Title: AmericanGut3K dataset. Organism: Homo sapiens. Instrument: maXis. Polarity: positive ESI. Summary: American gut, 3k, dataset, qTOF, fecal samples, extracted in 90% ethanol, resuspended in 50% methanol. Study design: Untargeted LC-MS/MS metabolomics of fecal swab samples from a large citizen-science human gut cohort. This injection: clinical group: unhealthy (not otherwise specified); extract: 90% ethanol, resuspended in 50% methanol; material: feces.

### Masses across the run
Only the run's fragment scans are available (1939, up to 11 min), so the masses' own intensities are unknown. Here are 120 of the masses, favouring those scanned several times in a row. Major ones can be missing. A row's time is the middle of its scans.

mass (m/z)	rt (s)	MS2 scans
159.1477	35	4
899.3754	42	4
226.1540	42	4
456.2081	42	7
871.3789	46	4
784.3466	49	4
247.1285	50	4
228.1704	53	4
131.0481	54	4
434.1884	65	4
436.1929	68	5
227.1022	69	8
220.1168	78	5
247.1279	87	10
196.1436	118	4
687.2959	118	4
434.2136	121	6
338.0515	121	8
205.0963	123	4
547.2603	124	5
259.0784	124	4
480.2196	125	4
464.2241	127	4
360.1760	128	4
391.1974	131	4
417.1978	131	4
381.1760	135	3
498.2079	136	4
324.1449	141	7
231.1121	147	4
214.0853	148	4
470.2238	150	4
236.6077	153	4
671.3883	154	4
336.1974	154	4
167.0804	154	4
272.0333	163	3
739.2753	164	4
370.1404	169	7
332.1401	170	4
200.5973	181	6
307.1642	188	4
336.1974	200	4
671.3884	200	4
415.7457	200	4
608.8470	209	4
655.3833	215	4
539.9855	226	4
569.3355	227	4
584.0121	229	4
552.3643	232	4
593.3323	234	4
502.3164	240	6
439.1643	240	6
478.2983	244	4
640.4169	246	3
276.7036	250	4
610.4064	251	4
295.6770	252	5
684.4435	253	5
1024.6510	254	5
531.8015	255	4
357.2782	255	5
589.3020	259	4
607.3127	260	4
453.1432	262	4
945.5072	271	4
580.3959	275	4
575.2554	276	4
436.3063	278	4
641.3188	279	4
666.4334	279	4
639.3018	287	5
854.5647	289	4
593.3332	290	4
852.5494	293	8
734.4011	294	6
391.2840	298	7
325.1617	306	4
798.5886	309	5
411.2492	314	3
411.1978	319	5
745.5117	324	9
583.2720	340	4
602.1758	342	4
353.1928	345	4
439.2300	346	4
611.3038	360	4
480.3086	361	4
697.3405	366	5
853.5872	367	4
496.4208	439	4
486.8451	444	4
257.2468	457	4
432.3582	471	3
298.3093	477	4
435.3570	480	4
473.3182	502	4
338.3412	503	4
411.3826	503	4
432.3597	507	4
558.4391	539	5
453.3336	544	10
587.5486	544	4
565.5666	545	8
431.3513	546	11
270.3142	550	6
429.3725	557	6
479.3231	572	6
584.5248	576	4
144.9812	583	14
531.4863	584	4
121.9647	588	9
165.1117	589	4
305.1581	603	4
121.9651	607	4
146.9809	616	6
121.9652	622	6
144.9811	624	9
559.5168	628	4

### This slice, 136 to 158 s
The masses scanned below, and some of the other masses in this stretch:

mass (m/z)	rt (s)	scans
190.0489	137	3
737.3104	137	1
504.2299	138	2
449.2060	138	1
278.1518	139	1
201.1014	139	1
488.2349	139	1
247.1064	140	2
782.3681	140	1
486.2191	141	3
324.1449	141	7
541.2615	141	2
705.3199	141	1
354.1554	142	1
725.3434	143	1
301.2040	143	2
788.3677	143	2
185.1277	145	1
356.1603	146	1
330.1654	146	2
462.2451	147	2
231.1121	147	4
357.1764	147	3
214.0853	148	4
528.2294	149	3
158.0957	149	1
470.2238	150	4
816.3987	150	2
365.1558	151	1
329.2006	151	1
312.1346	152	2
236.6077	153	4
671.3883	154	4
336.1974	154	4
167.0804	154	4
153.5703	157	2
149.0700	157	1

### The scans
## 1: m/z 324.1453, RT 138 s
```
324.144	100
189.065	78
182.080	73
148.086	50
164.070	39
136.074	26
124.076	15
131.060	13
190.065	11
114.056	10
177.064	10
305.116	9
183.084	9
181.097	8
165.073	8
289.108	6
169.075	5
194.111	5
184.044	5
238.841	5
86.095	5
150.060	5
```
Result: Likely formula C17H17N5O2 ([M+H]+, ion C17H18N5O2+). This scan alone may not settle the call.
Peak assignments:
  m/z 324.144 C17H18N5O2+ (precursor)
  m/z 289.108 C17H13N4O+ (loss of H2O + NH3)
  m/z 190.065 C14H8N+
  m/z 189.065 C10H9N2O2+
  m/z 181.097 C9H13N2O2+
  m/z 169.075 C11H9N2+
  m/z 164.070 C9H10NO2+
  m/z 148.086 C8H10N3+
  m/z 136.074 C8H10NO+
  m/z 131.060 C8H7N2+
  m/z 124.076 C7H10NO+
  m/z 114.056 C5H8NO2+
  m/z 86.095 C5H12N+
Chance of each structure for C17H17N5O2 [M+H]+:
  Cn1c(CNc2ccc(C(=N)N)cc2)nc2cc(C(=O)O)ccc21 0.43
  something else 0.57

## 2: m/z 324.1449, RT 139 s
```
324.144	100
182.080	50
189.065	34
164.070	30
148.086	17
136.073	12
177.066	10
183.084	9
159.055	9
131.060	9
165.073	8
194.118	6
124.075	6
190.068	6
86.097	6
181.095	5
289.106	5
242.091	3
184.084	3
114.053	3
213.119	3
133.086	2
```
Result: Likely formula C17H17N5O2 ([M+H]+, ion C17H18N5O2+). This scan alone may not settle the call.
Peak assignments:
  m/z 324.144 C17H18N5O2+ (precursor)
  m/z 289.106 C17H13N4O+ (loss of H2O + NH3)
  m/z 242.091 C13H12N3O2+ (loss of C4H6N2)
  m/z 189.065 C10H9N2O2+
  m/z 181.095 C9H13N2O2+
  m/z 177.066 C9H9N2O2+
  m/z 164.070 C9H10NO2+
  m/z 159.055 C9H7N2O+
  m/z 148.086 C8H10N3+
  m/z 131.060 C8H7N2+
  m/z 124.075 C7H10NO+
  m/z 86.097 C5H12N+
Chance of each structure for C17H17N5O2 [M+H]+:
  Cn1c(CNc2ccc(C(=N)N)cc2)nc2cc(C(=O)O)ccc21 0.43
  something else 0.57

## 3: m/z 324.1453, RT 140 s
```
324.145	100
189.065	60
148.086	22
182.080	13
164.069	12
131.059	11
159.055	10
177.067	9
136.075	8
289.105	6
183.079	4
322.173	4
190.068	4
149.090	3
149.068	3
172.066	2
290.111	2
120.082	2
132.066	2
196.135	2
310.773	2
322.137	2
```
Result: Likely formula C17H17N5O2 ([M+H]+, ion C17H18N5O2+). This scan alone may not settle the call.
Peak assignments:
  m/z 324.145 C17H18N5O2+ (precursor)
  m/z 289.105 C17H13N4O+ (loss of H2O + NH3)
  m/z 189.065 C10H9N2O2+
  m/z 183.079 C13H11O+
  m/z 164.069 C9H10NO2+
  m/z 159.055 C9H7N2O+
  m/z 148.086 C8H10N3+
  m/z 136.075 C8H10NO+
  m/z 131.059 C8H7N2+
Chance of each structure for C17H17N5O2 [M+H]+:
  Cn1c(CNc2ccc(C(=N)N)cc2)nc2cc(C(=O)O)ccc21 0.43
  something else 0.57

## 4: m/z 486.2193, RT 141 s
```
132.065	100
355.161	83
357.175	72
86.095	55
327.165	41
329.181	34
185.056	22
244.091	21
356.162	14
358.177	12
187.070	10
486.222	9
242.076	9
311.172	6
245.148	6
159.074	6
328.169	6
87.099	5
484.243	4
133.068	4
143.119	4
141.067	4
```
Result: Mass differences fit C5H7NO3 to 357.175. Low-mass fragments fit 132.065 C5H10NO3+, 86.095 C5H12N+. Formula: undetermined. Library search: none.

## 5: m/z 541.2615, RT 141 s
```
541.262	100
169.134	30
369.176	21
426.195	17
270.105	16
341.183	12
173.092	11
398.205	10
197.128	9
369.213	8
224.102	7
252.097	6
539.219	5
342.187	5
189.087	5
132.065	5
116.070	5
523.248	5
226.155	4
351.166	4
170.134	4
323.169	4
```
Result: Likely formula C23H36N6O9 ([M+H]+, ion C23H37N6O9+). Class: Polypeptides.
Peak assignments:
  m/z 541.262 C23H37N6O9+ (precursor)
  m/z 523.248 C23H35N6O8+ (loss of H2O)
  m/z 426.195 C18H28N5O7+
  m/z 398.205 C22H28N3O4+
  m/z 252.097 C11H14N3O4+
  m/z 226.155 C11H20N3O2+
  m/z 224.102 C10H14N3O3+
  m/z 197.128 C10H17N2O2+
  m/z 173.092 C7H13N2O3+
  m/z 169.134 C9H17N2O+
  m/z 132.065 C5H10NO3+
  m/z 116.070 C5H10NO2+

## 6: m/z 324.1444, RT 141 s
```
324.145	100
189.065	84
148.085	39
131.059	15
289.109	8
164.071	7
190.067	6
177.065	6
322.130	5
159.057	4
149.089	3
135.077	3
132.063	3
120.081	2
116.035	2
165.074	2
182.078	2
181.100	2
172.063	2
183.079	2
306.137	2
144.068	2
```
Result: Tentatively Cn1c(CNc2ccc(C(=N)N)cc2)nc2cc(C(=O)O)ccc21 (C17H17N5O2, [M+H]+).
Peak assignments:
  m/z 324.145 C17H18N5O2+ (precursor)
  m/z 289.109 C17H13N4O+ (loss of H2O + NH3)
  m/z 189.065 C10H9N2O2+
  m/z 177.065 C9H9N2O2+
  m/z 164.071 C9H10NO2+
  m/z 148.085 C8H10N3+
  m/z 131.059 C8H7N2+
Chance of each structure for C17H17N5O2 [M+H]+:
  Cn1c(CNc2ccc(C(=N)N)cc2)nc2cc(C(=O)O)ccc21 0.51
  something else 0.49

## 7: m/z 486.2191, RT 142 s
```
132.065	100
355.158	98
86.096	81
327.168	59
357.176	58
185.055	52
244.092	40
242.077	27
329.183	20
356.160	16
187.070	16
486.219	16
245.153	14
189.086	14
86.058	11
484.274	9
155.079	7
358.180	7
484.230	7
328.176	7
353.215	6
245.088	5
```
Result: Mass differences fit C5H7NO3 to 357.176. Low-mass fragments fit 132.065 C5H10NO3+, 86.096 C5H12N+. Formula: undetermined. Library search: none.

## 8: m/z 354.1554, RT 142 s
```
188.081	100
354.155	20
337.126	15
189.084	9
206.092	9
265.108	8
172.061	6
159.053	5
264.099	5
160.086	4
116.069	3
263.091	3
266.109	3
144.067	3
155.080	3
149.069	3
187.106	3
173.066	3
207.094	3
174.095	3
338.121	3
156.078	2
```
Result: Likely formula C18H19N5O3 ([M+H]+, ion C18H20N5O3+).
Peak assignments:
  m/z 337.126 C18H17N4O3+ (loss of NH3)
  m/z 265.108 C15H13N4O+ (loss of C3H7NO2)
  m/z 206.092 C10H12N3O2+
  m/z 188.081 C10H10N3O+
  m/z 172.061 C8H6N5+
  m/z 160.086 C9H10N3+
Chance of each structure for C18H19N5O3 [M+H]+:
  Cn1c(CN)nc2cc(C(=O)N(CCC(=O)O)c3ccccn3)ccc21 0.39
  something else 0.61

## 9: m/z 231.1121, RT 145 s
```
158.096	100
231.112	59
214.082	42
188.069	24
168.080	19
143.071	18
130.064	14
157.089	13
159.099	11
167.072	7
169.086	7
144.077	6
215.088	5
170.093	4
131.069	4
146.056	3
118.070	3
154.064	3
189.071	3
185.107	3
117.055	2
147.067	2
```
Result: Likely Tetrahydroharman-3-carboxylic acid, CC1NC(C(=O)O)Cc2c1[nH]c1ccccc21 (C13H14N2O2, [M+H]+). Class: Harmala alkaloids.
Peak assignments:
  m/z 231.112 C13H15N2O2+ (precursor)
  m/z 188.069 C11H10NO2+ (loss of C2H5N)
  m/z 168.080 C12H10N+ (loss of CH5NO2)
  m/z 158.096 C11H12N+ (loss of C2H3NO2)
  m/z 130.064 C9H8N+ indolylmethyl (quinolinium)
Chance of each structure for C13H14N2O2 [M+H]+:
  Tetrahydroharman-3-carboxylic acid, CC1NC(C(=O)O)Cc2c1[nH]c1ccccc21 0.73
  something else 0.27

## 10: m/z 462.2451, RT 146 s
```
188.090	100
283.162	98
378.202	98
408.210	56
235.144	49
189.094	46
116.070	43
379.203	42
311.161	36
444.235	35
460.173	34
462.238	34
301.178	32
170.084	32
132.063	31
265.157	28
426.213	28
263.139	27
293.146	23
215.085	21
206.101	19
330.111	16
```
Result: Likely formula C20H35N3O9 ([M+H]+, ion C20H36N3O9+).
Peak assignments:
  m/z 462.238 C20H36N3O9+ (precursor)
  m/z 444.235 C20H34N3O8+ (loss of H2O)
  m/z 408.210 C20H30N3O6+ (loss of 3 H2O)
  m/z 378.202 C19H28N3O5+
  m/z 301.178 C19H25O3+
  m/z 283.162 C14H23N2O4+
  m/z 265.157 C19H21O+
  m/z 235.144 C13H19N2O2+
  m/z 206.101 C8H16NO5+
  m/z 188.090 C8H14NO4+
  m/z 132.063 C5H10NO3+
  m/z 116.070 C5H10NO2+
Chance of each structure for C20H35N3O9 [M+H]+:
  CC(C)CC(NC(=O)C(C)NCC(=O)C(O)C(O)C(O)CO)C(=O)N1CCCC1C(=O)O (in silico) 0.11
  CCC(C)C(NC(=O)C(C)NCC(=O)C(O)C(O)C(O)CO)C(=O)N1CCCC1C(=O)O (in silico) 0.04
  something else 0.85

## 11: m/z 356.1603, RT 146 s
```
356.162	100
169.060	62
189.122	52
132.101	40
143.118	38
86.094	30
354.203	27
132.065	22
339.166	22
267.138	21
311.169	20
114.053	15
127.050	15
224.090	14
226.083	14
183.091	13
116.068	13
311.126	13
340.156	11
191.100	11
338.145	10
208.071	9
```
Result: Formula candidates: C19H22N3O4+, score 0.17. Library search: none.

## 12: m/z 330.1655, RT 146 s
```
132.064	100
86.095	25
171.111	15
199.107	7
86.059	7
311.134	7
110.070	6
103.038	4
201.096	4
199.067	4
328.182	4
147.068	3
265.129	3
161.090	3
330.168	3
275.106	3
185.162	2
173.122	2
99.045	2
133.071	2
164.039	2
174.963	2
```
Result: Low-mass fragments fit 132.064 C5H10NO3+, 86.095 C5H12N+, 86.059 C4H8NO+. Formula candidates: C14H24N3O6+, score 0.27. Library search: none.

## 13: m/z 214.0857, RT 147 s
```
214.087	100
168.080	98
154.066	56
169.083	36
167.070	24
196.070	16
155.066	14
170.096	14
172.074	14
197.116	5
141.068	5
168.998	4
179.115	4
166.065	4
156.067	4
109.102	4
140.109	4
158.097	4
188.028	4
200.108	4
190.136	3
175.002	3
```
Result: Appears at about the same time as scan 9, and together they fit one molecule, C13H14N2O2, as [M+H]+ there and [M+H-NH3]+ here. The ion is then C13H12NO2+.
Peak assignments:
  m/z 214.087 C13H12NO2+ (precursor)
  m/z 172.074 C11H10NO+ (loss of C2H2O)
  m/z 170.096 C12H12N+ (loss of CO2)
  m/z 168.080 C12H10N+ (loss of CH2O2)
  m/z 166.065 C12H8N+ (loss of CH4O2)
  m/z 154.066 C11H8N+ (loss of C2H4O2)
  m/z 141.068 C11H9+ (loss of C2H3NO2)

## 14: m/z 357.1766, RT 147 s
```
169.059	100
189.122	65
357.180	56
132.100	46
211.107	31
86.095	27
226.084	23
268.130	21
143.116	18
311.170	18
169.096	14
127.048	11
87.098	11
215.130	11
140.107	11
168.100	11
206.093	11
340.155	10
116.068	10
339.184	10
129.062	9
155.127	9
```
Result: Mass differences fit CH2O2 to 311.170. Low-mass fragments fit 140.107 C8H14NO+, 86.095 C5H12N+. Formula candidates: C15H25N4O6+, score 0.10. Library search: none.

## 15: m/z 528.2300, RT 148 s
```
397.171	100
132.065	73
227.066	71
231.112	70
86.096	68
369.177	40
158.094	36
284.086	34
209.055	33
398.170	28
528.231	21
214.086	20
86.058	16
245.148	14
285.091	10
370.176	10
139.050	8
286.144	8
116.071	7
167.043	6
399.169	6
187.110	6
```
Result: Low-mass fragments fit 132.065 C5H10NO3+, 116.071 C5H10NO2+, 86.096 C5H12N+, 86.058 C4H8NO+. Formula: undetermined. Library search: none.

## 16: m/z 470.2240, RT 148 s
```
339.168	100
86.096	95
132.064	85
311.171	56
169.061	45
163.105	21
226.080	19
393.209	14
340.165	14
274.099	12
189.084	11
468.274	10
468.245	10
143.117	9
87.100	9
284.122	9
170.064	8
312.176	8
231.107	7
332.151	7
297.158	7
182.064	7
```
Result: Best ion formula, uncertain: C20H32N5O8+.
Peak assignments:
  m/z 393.209 C19H29N4O5+ (loss of CH3NO3)
  m/z 340.165 C19H22N3O3+
  m/z 297.158 C18H21N2O2+
  m/z 284.122 C12H18N3O5+
  m/z 231.107 C8H15N4O4+
  m/z 226.080 C9H12N3O4+
  m/z 182.064 C5H12NO6+
  m/z 169.061 C7H9N2O3+
  m/z 143.117 C7H15N2O+
  m/z 132.064 C5H10NO3+
  m/z 86.096 C5H12N+
Chance of each structure for C20H31N5O8 [M+H]+:
  CC(C)CC(NC(=O)CNC(=O)CNC(=O)C1CCC(=O)N1)C(=O)N1CC(O)CC1C(=O)O (in silico) 0.13
  something else 0.87

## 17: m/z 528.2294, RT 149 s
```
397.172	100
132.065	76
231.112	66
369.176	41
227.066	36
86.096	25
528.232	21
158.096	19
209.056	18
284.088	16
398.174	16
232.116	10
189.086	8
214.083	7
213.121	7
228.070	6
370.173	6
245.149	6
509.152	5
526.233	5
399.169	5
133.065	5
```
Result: Low-mass fragments fit 158.096 C11H12N+, 132.065 C5H10NO3+, 86.096 C5H12N+. Formula: undetermined. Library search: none.

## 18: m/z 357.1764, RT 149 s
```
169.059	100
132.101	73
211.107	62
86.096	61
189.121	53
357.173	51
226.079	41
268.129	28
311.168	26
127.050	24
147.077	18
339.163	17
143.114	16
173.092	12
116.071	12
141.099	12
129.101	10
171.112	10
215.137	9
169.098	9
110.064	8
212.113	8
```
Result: Best ion formula, uncertain: C15H25N4O6+.
Peak assignments:
  m/z 357.173 C15H25N4O6+ (precursor)
  m/z 339.163 C15H23N4O5+ (loss of H2O)
  m/z 311.168 C14H23N4O4+ (loss of CH2O2)
  m/z 226.079 C9H12N3O4+
  m/z 215.137 C10H19N2O3+
  m/z 212.113 C7H18NO6+
  m/z 211.107 C10H15N2O3+
  m/z 189.121 C8H17N2O3+
  m/z 173.092 C7H13N2O3+
  m/z 171.112 C8H15N2O2+
  m/z 169.059 C7H9N2O3+
  m/z 147.077 C5H11N2O3+
  m/z 132.101 C6H14NO2+
  m/z 129.101 C6H13N2O+
  m/z 127.050 C5H7N2O2+
  m/z 116.071 C5H10NO2+
  m/z 86.096 C5H12N+

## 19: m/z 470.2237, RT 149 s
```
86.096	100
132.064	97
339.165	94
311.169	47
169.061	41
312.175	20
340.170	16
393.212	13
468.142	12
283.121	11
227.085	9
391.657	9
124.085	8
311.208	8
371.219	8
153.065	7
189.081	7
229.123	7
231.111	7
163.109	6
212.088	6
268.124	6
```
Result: Likely formula C20H31N5O8 ([M+H]+, ion C20H32N5O8+).
Peak assignments:
  m/z 393.212 C19H29N4O5+ (loss of CH3NO3)
  m/z 371.219 C18H31N2O6+ (loss of C2HN3O2)
  m/z 339.165 C15H23N4O5+
  m/z 311.208 C15H27N4O3+
  m/z 268.124 C7H18N5O6+
  m/z 231.111 C13H15N2O2+
  m/z 169.061 C7H9N2O3+
  m/z 153.065 C7H9N2O2+
  m/z 132.064 C5H10NO3+
  m/z 86.096 C5H12N+
Chance of each structure for C20H31N5O8 [M+H]+:
  CC(C)CC(NC(=O)CNC(=O)CNC(=O)C1CCC(=O)N1)C(=O)N1CC(O)CC1C(=O)O (in silico) 0.13
  CCC(C)C(NC(=O)C(CC(N)=O)NC(=O)C1CCC(=O)N1)C(=O)N1CC(O)CC1C(=O)O (in silico) 0.05
  something else 0.82

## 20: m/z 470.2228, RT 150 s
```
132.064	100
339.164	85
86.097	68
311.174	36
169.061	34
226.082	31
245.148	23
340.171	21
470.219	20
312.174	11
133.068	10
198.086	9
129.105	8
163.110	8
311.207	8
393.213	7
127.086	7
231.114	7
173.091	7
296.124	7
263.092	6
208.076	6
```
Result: Best ion formula, uncertain: C20H32N5O8+. This scan alone may not settle the call.
Peak assignments:
  m/z 470.219 C20H32N5O8+ (precursor)
  m/z 393.213 C19H29N4O5+ (loss of CH3NO3)
  m/z 339.164 C15H23N4O5+
  m/z 312.174 C11H26N3O7+
  m/z 311.174 C19H23N2O2+
  m/z 296.124 C13H18N3O5+
  m/z 245.148 C11H21N2O4+
  m/z 208.076 C14H10NO+
  m/z 198.086 C8H12N3O3+
  m/z 173.091 C7H13N2O3+
  m/z 163.110 C11H15O+
  m/z 132.064 C5H10NO3+
  m/z 127.086 C6H11N2O+
  m/z 86.097 C5H12N+
Chance of each structure for C20H31N5O8 [M+H]+:
  CC(C)CC(NC(=O)CNC(=O)CNC(=O)C1CCC(=O)N1)C(=O)N1CC(O)CC1C(=O)O (in silico) 0.09
  CCC(C)C(NC(=O)C(CC(N)=O)NC(=O)C1CCC(=O)N1)C(=O)N1CC(O)CC1C(=O)O (in silico) 0.03
  something else 0.88

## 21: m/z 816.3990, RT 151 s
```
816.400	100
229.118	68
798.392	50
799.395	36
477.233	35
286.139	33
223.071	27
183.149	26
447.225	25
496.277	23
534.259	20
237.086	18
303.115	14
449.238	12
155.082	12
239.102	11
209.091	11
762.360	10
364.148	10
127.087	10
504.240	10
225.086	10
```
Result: Best ion formula, uncertain: C35H58N7O15+.
Peak assignments:
  m/z 816.400 C35H58N7O15+ (precursor)
  m/z 762.360 C35H52N7O12+ (loss of 3 H2O)
  m/z 209.091 C10H13N2O3+
  m/z 183.149 C10H19N2O+
  m/z 155.082 C7H11N2O2+
Chance of each structure for C35H57N7O15 [M+H]+:
  O=C(CCC(C(=O)O)N1CCN(C(CCC(=O)NCC(O)CO)C(=O)O)Cc2cccc(n2)CN(C(CCC(=O)NCC(O)CO)C(=O)O)CC1)NCC(O)CO 0.46
  something else 0.54

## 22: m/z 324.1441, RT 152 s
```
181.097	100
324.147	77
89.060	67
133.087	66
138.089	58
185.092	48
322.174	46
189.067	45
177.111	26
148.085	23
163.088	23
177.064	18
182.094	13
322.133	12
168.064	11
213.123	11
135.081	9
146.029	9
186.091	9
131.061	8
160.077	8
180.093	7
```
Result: Tentatively Cn1c(CNc2ccc(C(=N)N)cc2)nc2cc(C(=O)O)ccc21 or a related isomer (C17H17N5O2, [M+H]+). This scan alone may not settle the call.
Peak assignments:
  m/z 324.147 C17H18N5O2+ (precursor)
  m/z 186.091 C12H12NO+
  m/z 182.094 C13H12N+
  m/z 181.097 C9H13N2O2+
  m/z 177.064 C9H9N2O2+
  m/z 148.085 C8H10N3+
  m/z 135.081 C9H11O+
Chance of each structure for C17H17N5O2 [M+H]+:
  Cn1c(CNc2ccc(C(=N)N)cc2)nc2cc(C(=O)O)ccc21 0.35
  something else 0.65

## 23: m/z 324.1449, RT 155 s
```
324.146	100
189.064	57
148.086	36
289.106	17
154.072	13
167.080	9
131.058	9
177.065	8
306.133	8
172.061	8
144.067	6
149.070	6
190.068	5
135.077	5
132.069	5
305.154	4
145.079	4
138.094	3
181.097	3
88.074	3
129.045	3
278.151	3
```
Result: Tentatively Cn1c(CNc2ccc(C(=N)N)cc2)nc2cc(C(=O)O)ccc21 or a related isomer (C17H17N5O2, [M+H]+).
Peak assignments:
  m/z 324.146 C17H18N5O2+ (precursor)
  m/z 306.133 C17H16N5O+ (loss of H2O)
  m/z 289.106 C17H13N4O+ (loss of H2O + NH3)
  m/z 189.064 C10H9N2O2+
  m/z 181.097 C9H13N2O2+
  m/z 177.065 C9H9N2O2+
  m/z 172.061 C8H6N5+
  m/z 167.080 C8H11N2O2+
  m/z 154.072 C5H8N5O+
  m/z 149.070 C8H9N2O+
  m/z 148.086 C8H10N3+
  m/z 129.045 C8H5N2+
  m/z 88.074 C4H10NO+
Chance of each structure for C17H17N5O2 [M+H]+:
  Cn1c(CNc2ccc(C(=N)N)cc2)nc2cc(C(=O)O)ccc21 0.43
  something else 0.57

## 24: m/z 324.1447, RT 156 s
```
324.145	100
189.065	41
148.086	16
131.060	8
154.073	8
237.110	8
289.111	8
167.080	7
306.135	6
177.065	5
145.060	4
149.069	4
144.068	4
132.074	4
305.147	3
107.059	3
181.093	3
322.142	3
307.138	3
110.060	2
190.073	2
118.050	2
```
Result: Tentatively Cn1c(CNc2ccc(C(=N)N)cc2)nc2cc(C(=O)O)ccc21 or a related isomer (C17H17N5O2, [M+H]+).
Peak assignments:
  m/z 324.145 C17H18N5O2+ (precursor)
  m/z 306.135 C17H16N5O+ (loss of H2O)
  m/z 189.065 C10H9N2O2+
  m/z 177.065 C9H9N2O2+
  m/z 167.080 C8H11N2O2+
  m/z 148.086 C8H10N3+
  m/z 131.060 C8H7N2+
  m/z 110.060 C6H8NO+
  m/z 107.059 C6H7N2+
Chance of each structure for C17H17N5O2 [M+H]+:
  Cn1c(CNc2ccc(C(=N)N)cc2)nc2cc(C(=O)O)ccc21 0.43
  something else 0.57

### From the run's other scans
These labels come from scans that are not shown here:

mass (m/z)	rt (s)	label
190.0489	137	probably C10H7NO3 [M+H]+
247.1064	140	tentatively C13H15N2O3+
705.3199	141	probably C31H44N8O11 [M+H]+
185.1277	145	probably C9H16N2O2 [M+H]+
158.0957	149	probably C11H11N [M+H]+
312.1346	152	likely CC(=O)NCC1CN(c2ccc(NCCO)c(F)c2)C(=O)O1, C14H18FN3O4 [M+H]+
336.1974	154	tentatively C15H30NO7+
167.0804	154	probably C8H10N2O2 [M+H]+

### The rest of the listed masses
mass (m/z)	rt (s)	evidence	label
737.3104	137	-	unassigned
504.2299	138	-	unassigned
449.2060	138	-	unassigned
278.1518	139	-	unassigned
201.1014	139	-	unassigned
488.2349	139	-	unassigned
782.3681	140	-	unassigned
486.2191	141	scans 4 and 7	unassigned
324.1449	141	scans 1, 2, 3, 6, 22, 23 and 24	tentatively Cn1c(CNc2ccc(C(=N)N)cc2)nc2cc(C(=O)O)ccc21, C17H17N5O2 [M+H]+
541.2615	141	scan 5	probably C23H36N6O9 [M+H]+
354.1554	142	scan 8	probably C18H19N5O3 [M+H]+
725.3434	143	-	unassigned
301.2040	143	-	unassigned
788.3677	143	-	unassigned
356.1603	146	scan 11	unassigned
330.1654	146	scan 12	unassigned
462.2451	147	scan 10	probably C20H35N3O9 [M+H]+
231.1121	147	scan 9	likely Tetrahydroharman-3-carboxylic acid, C13H14N2O2 [M+H]+
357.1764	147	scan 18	tentatively C15H25N4O6+
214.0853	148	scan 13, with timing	probably [M+H-NH3]+ of the molecule that gives 231.1121 (likely Tetrahydroharman-3-carboxylic acid)
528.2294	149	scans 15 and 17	unassigned
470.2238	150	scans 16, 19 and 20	probably C20H31N5O8 [M+H]+
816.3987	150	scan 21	tentatively C35H58N7O15+
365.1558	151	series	likely an ethoxylated polymer, in a series 44.026 Da apart in neutral mass
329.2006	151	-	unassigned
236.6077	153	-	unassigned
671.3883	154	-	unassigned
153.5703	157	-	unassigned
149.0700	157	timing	probably [M+H-H2O]+ of the molecule that gives 167.0804 (C8H10N2O2)

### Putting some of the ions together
- At 147 s, 2 masses probably come from one molecule, likely Tetrahydroharman-3-carboxylic acid (C13H14N2O2): 231.1121 [M+H]+ and 214.0853 [M+H-NH3]+.
- At 154 s, 2 masses probably come from one molecule, C8H10N2O2: 167.0804 [M+H]+ and 149.0700 [M+H-H2O]+.